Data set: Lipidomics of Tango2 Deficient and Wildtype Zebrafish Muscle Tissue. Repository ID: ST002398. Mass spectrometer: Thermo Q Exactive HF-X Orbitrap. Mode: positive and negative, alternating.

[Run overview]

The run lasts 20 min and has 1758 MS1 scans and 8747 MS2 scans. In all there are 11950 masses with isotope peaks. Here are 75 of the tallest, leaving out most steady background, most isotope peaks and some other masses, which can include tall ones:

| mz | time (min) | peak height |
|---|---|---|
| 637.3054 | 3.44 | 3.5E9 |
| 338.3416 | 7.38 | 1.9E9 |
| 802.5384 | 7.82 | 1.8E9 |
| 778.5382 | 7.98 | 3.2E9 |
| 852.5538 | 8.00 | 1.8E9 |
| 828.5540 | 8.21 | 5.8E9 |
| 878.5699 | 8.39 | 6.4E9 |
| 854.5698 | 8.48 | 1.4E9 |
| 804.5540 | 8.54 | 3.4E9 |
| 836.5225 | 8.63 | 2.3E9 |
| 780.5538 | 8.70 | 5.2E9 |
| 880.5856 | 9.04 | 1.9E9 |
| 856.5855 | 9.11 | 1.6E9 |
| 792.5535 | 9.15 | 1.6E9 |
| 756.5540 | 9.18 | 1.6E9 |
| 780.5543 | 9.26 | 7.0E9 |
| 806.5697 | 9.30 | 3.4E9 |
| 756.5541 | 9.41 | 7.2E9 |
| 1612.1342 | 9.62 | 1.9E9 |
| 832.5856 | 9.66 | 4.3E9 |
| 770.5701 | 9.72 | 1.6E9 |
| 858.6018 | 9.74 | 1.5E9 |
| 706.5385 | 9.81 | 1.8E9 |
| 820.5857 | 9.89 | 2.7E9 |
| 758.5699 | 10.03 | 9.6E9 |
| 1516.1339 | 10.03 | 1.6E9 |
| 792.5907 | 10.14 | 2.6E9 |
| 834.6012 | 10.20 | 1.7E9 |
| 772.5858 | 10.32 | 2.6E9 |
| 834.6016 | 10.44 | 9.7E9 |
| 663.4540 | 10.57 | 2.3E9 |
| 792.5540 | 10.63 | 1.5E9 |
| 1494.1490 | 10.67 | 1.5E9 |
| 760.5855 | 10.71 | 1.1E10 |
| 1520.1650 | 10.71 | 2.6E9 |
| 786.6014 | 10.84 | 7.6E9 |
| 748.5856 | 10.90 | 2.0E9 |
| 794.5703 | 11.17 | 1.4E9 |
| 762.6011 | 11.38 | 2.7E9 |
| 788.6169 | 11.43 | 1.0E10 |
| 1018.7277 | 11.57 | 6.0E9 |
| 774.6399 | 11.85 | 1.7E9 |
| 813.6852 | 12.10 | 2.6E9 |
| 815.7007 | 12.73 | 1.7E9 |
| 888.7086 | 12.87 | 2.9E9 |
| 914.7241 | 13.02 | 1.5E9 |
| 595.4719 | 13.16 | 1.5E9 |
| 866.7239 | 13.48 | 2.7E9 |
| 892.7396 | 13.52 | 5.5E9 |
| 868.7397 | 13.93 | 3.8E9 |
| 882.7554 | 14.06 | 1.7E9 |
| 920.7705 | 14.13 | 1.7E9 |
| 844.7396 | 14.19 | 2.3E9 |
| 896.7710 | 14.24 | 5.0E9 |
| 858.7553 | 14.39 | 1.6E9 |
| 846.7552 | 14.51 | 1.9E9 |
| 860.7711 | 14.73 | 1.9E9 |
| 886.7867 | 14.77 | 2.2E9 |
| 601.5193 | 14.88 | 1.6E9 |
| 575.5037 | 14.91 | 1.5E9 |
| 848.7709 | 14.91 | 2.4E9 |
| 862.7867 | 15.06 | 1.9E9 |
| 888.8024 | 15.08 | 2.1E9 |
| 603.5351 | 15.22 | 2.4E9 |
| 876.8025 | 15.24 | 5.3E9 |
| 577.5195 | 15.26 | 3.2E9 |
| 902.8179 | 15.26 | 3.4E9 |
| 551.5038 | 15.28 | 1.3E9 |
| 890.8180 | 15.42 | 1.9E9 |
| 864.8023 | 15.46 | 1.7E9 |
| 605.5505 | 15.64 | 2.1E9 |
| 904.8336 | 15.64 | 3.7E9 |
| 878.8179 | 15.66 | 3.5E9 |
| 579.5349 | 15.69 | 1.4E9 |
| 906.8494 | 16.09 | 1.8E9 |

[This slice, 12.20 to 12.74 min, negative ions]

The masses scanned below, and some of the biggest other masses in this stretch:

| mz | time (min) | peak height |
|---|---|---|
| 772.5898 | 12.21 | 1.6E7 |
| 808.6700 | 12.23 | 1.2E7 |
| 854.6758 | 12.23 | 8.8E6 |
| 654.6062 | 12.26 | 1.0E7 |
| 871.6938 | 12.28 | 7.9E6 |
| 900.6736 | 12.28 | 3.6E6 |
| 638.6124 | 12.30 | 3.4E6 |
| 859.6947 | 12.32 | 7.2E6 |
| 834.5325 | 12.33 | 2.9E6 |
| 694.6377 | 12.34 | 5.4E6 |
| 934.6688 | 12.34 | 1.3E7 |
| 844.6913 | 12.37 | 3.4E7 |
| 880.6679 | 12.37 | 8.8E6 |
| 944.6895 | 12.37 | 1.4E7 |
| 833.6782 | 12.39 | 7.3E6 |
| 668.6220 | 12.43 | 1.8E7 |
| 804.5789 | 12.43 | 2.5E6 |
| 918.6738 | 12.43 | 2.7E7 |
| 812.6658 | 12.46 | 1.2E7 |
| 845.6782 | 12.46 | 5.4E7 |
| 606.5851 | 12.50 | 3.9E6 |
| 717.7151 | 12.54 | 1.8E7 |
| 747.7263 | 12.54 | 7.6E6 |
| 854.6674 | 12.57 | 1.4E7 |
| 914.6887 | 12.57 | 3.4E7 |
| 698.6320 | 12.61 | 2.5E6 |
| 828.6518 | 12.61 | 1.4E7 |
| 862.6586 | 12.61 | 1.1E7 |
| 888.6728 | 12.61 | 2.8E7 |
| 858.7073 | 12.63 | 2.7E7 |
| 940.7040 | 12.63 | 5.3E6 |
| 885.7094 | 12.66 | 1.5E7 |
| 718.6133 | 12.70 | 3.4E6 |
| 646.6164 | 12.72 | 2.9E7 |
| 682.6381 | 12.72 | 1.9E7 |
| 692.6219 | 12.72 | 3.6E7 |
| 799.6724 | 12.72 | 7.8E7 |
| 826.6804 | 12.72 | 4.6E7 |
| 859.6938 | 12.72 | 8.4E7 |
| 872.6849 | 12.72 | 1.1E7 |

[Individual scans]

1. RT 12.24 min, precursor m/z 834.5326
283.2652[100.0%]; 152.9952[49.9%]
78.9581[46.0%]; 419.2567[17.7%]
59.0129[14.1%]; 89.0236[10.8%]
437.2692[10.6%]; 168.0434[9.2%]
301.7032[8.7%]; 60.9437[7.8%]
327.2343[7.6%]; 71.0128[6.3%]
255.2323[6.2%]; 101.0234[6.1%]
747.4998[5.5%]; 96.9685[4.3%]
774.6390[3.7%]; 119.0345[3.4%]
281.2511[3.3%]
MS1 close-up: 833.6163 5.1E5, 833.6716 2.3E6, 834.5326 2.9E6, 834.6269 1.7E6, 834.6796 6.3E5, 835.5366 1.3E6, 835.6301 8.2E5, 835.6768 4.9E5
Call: phosphatidylserine; PS 18:0_22:6; C46H78NO10P; [M-H]-. Chain lengths come from the fragments; sn-positions and double-bond positions are open.
Assigned peaks:
- 168.0434 C4H11NO4P-
- 283.2652 C18H35O2-
- 327.2343 C22H31O2-
- 437.2692 C21H42O7P-
- 747.4998 C43H72O8P- (C3H5NO2 lost)

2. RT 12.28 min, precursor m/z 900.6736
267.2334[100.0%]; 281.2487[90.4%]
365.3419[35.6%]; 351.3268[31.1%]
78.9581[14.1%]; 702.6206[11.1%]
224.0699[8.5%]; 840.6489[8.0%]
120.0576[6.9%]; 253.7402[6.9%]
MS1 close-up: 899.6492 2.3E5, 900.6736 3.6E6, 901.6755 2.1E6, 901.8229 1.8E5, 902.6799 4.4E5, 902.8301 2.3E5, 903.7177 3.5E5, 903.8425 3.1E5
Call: phosphatidylcholine; PC 41:2; C49H94NO8P; [M+HCOO]-. Only the total of carbons and double bonds is known.
Assigned peaks:
- 224.0699 C7H15NO5P-
- 267.2334 C17H31O2-

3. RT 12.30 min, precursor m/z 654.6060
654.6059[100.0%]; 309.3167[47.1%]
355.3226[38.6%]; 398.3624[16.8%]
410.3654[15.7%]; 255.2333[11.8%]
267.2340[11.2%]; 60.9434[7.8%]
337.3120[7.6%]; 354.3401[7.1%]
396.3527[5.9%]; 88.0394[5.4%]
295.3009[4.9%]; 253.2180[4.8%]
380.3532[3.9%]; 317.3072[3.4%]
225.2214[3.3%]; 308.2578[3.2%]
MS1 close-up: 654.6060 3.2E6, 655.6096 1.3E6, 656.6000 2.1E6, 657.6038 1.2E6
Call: Likely formula C40H81NO5 ([M-H]-, ion C40H80NO5-). Likely class: Sphingolipids.
Assigned peaks:
- 253.2180 C16H29O2-
- 255.2333 C16H31O2-
- 267.2340 C17H31O2-
- 295.3009 C20H39O-
- 309.3167 C21H41O-
- 317.3072 C19H41O3-
- 337.3120 C22H41O2-
- 354.3401 C22H44NO2-
- 355.3226 C22H43O3-
- 410.3654 C25H48NO3-
- 654.6059 C40H80NO5- precursor

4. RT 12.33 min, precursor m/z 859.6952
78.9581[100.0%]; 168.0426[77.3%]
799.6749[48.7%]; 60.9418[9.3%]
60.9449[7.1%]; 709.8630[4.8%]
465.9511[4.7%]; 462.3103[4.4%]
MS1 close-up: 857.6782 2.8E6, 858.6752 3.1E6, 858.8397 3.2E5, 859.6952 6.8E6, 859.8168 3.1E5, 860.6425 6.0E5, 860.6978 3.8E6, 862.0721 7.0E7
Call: Fragments are those of a sphingomyelin. Mass fits SM 42:1;O2, C47H95N2O6P, as [M+HCOO]-. Sum composition; the individual chains are not resolved.
Assigned peaks:
- 168.0426 C8H8O4-•
- 799.6749 C46H92N2O6P- (C2H4O2 lost)

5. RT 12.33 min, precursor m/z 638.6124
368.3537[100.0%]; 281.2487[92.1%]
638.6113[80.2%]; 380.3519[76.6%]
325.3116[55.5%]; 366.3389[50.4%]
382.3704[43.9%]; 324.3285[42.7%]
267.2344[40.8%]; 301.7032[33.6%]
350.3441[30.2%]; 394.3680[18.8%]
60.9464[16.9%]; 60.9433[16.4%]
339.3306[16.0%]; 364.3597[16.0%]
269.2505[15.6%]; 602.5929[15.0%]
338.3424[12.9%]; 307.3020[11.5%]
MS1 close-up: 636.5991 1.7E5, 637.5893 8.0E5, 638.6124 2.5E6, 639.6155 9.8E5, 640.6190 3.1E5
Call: The ion is C40H80NO4-.

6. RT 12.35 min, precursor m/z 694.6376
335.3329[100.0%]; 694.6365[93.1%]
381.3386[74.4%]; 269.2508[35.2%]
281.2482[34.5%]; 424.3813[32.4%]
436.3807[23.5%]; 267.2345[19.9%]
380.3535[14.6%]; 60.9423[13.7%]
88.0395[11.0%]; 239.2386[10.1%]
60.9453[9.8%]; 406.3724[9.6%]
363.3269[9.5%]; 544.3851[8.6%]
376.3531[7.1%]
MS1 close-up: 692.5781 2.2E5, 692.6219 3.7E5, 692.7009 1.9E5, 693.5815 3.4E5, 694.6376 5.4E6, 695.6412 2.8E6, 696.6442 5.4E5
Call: The ion is C43H84NO5-. Likely class: Sphingolipids.
Assigned peaks:
- 239.2386 C16H31O-
- 267.2345 C17H31O2-
- 269.2508 C17H33O2-
- 335.3329 C23H43O-
- 381.3386 C24H45O3-
- 424.3813 C26H50NO3-
- 436.3807 C27H50NO3-
- 694.6365 C43H84NO5- precursor

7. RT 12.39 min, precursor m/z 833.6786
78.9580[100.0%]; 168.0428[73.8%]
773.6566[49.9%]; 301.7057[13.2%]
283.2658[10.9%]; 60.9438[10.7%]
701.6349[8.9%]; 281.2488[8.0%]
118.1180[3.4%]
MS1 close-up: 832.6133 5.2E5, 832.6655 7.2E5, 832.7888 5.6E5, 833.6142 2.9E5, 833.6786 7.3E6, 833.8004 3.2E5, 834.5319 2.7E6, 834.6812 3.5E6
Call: SM 40:0;O2, C45H93N2O6P, [M+HCOO]-; sphingomyelin by its class-specific fragments.
Assigned peaks:
- 168.0428 C8H8O4-•
- 281.2488 C18H33O2-
- 283.2658 C18H35O2-
- 701.6349 C41H86N2O4P-
- 773.6566 C44H90N2O6P- (C2H4O2 lost)

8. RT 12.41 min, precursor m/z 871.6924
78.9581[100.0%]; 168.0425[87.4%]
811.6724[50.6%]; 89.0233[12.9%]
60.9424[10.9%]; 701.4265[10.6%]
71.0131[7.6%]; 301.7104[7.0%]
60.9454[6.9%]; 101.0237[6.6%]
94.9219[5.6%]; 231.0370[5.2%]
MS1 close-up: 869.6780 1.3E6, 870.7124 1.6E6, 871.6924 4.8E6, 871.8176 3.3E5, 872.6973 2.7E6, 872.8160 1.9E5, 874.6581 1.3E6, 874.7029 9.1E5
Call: Level 3: SM 43:2;O2 | C48H95N2O6P | [M+HCOO]-. Sum composition; the individual chains are not resolved.
Assigned peaks:
- 811.6724 C47H92N2O6P- (C2H4O2 lost)

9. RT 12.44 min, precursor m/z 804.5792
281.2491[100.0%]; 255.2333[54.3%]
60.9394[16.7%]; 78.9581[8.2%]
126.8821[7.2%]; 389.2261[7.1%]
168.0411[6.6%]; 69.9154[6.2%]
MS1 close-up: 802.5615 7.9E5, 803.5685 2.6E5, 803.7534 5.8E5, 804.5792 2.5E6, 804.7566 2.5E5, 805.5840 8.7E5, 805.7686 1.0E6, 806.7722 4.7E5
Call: Likely the lipid PC 34:1 (C42H82NO8P, [M+HCOO]-).
Assigned peaks:
- 255.2333 C16H31O2-
- 281.2491 C18H33O2-
- 389.2261 C23H34O3P-

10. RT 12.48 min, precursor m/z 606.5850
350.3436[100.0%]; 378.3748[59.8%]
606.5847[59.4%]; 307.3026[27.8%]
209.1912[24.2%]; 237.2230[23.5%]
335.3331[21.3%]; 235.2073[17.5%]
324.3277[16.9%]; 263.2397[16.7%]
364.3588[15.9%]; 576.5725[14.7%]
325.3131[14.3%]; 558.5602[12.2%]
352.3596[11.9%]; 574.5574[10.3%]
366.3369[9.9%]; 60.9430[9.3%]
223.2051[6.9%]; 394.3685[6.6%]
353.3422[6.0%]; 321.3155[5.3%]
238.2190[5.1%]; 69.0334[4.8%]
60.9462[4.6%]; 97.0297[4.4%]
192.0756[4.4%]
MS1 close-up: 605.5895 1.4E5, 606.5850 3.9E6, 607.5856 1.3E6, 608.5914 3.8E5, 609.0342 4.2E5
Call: The ion is C39H76NO3-.
Assigned peaks:
- 97.0297 C5H5O2-
- 209.1912 C14H25O-
- 235.2073 C16H27O-
- 237.2230 C16H29O-
- 238.2190 C15H28NO-
- 263.2397 C18H31O-
- 307.3026 C21H39O-
- 324.3277 C21H42NO-
- 325.3131 C21H41O2-
- 335.3331 C23H43O-
- 350.3436 C23H44NO-
- 352.3596 C23H46NO-
- 364.3588 C24H46NO-
- 378.3748 C25H48NO-
- 574.5574 C38H72NO2- (CH4O lost)
- 606.5847 C39H76NO3- precursor

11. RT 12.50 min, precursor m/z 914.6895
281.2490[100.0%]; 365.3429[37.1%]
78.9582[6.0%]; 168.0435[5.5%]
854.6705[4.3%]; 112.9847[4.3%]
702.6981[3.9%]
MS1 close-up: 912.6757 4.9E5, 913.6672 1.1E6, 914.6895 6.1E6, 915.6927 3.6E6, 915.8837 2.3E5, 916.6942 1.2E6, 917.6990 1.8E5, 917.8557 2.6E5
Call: Fragments are those of a phosphatidylcholine. Mass fits PC 18:1_24:1, C50H96NO8P, as [M+HCOO]-.
Assigned peaks:
- 168.0435 C4H11NO4P-
- 281.2490 C18H33O2-
- 365.3429 C24H45O2-
- 854.6705 C49H93NO8P- (C2H4O2 lost)

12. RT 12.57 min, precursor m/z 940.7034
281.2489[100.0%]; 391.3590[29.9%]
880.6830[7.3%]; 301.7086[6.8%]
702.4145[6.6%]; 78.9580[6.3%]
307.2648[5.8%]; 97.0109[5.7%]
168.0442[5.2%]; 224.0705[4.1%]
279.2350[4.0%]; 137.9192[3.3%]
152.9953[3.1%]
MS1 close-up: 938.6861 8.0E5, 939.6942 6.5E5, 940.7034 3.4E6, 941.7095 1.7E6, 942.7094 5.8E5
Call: Fragments are those of a phosphatidylcholine. Mass fits PC 18:1_26:2, C52H98NO8P, as [M+HCOO]-. Double-bond positions are not determined.
Assigned peaks:
- 168.0442 C4H11NO4P-
- 224.0705 C7H15NO5P-
- 281.2489 C18H33O2-
- 307.2648 C20H35O2-
- 391.3590 C26H47O2-
- 880.6830 C51H95NO8P- (C2H4O2 lost)

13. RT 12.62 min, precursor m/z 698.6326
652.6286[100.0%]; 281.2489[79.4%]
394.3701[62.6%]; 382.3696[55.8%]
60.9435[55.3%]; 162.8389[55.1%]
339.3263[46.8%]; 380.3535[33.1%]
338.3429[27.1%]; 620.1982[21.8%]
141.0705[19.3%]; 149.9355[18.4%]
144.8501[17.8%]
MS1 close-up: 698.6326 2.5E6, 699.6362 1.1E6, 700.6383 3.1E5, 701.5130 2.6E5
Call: The ion is C42H84NO6-. Likely class: Sphingolipids.
Assigned peaks:
- 281.2489 C18H33O2-
- 382.3696 C24H48NO2-
- 394.3701 C25H48NO2-
- 652.6286 C41H82NO4- (CH2O2 lost)

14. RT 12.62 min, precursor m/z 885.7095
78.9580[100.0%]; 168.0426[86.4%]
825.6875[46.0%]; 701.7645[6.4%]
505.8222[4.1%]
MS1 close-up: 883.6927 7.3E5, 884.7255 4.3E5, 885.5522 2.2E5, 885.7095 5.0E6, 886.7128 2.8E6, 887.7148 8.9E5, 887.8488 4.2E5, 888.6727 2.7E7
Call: Lipid: SM 44:2;O2 (C49H97N2O6P, [M+HCOO]-). Sum composition; the individual chains are not resolved.
Assigned peaks:
- 168.0426 C8H8O4-•
- 825.6875 C48H94N2O6P- (C2H4O2 lost)

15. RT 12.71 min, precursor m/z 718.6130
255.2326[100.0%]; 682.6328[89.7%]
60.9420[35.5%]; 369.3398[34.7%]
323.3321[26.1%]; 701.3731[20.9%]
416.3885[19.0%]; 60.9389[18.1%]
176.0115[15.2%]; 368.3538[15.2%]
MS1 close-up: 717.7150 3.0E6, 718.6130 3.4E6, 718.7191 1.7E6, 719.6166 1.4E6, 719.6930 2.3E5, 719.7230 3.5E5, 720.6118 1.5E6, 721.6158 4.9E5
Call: Best ion formula, uncertain: C42H85ClNO5-. Another ion of the same compound would help confirm this.

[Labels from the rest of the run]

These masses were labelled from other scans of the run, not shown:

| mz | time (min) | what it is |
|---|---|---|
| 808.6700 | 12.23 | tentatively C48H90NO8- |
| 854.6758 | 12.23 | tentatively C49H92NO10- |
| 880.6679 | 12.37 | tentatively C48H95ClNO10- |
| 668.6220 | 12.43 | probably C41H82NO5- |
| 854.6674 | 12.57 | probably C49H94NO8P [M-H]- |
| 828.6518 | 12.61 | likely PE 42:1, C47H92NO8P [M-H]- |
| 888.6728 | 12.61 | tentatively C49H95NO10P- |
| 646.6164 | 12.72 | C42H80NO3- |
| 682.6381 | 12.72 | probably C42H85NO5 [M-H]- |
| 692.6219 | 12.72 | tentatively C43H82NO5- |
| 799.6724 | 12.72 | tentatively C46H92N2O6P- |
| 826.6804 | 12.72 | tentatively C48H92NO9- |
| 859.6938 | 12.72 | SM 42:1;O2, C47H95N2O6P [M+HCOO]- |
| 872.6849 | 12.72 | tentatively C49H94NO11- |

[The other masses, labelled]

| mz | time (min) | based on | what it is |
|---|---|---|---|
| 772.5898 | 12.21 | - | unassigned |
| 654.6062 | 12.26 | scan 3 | probably C40H81NO5 [M-H]- |
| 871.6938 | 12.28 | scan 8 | SM 43:2;O2, C48H95N2O6P [M+HCOO]- |
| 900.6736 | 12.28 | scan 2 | PC 41:2, C49H94NO8P [M+HCOO]- |
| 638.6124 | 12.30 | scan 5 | probably C40H80NO4- |
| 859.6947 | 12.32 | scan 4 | SM 42:1;O2, C47H95N2O6P [M+HCOO]- |
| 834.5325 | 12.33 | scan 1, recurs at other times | PS 18:0_22:6, C46H78NO10P [M-H]- (perhaps background, or a peak's tail) |
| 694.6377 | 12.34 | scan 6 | C43H84NO5- |
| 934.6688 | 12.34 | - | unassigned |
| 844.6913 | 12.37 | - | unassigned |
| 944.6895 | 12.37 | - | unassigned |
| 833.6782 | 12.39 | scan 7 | SM 40:0;O2, C45H93N2O6P [M+HCOO]- |
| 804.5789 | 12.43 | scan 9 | likely PC 34:1, C42H82NO8P [M+HCOO]- |
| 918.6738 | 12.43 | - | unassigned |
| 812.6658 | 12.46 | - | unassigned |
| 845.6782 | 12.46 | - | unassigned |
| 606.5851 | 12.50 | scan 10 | C39H76NO3- |
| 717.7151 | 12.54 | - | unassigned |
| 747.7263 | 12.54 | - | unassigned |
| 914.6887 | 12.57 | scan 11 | PC 18:1_24:1, C50H96NO8P [M+HCOO]- |
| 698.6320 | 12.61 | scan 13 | C42H84NO6- |
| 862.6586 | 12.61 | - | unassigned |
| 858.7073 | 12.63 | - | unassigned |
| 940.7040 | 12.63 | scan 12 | PC 18:1_26:2, C52H98NO8P [M+HCOO]- |
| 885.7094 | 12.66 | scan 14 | SM 44:2;O2, C49H97N2O6P [M+HCOO]- |
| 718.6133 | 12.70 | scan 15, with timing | probably [M+Cl]- of the molecule that gives 682.6381 (C42H85NO5) |

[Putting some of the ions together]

- At 12.72 min, 2 masses probably come from one molecule, C42H85NO5: 682.6381 [M-H]- and 718.6133 [M+Cl]-.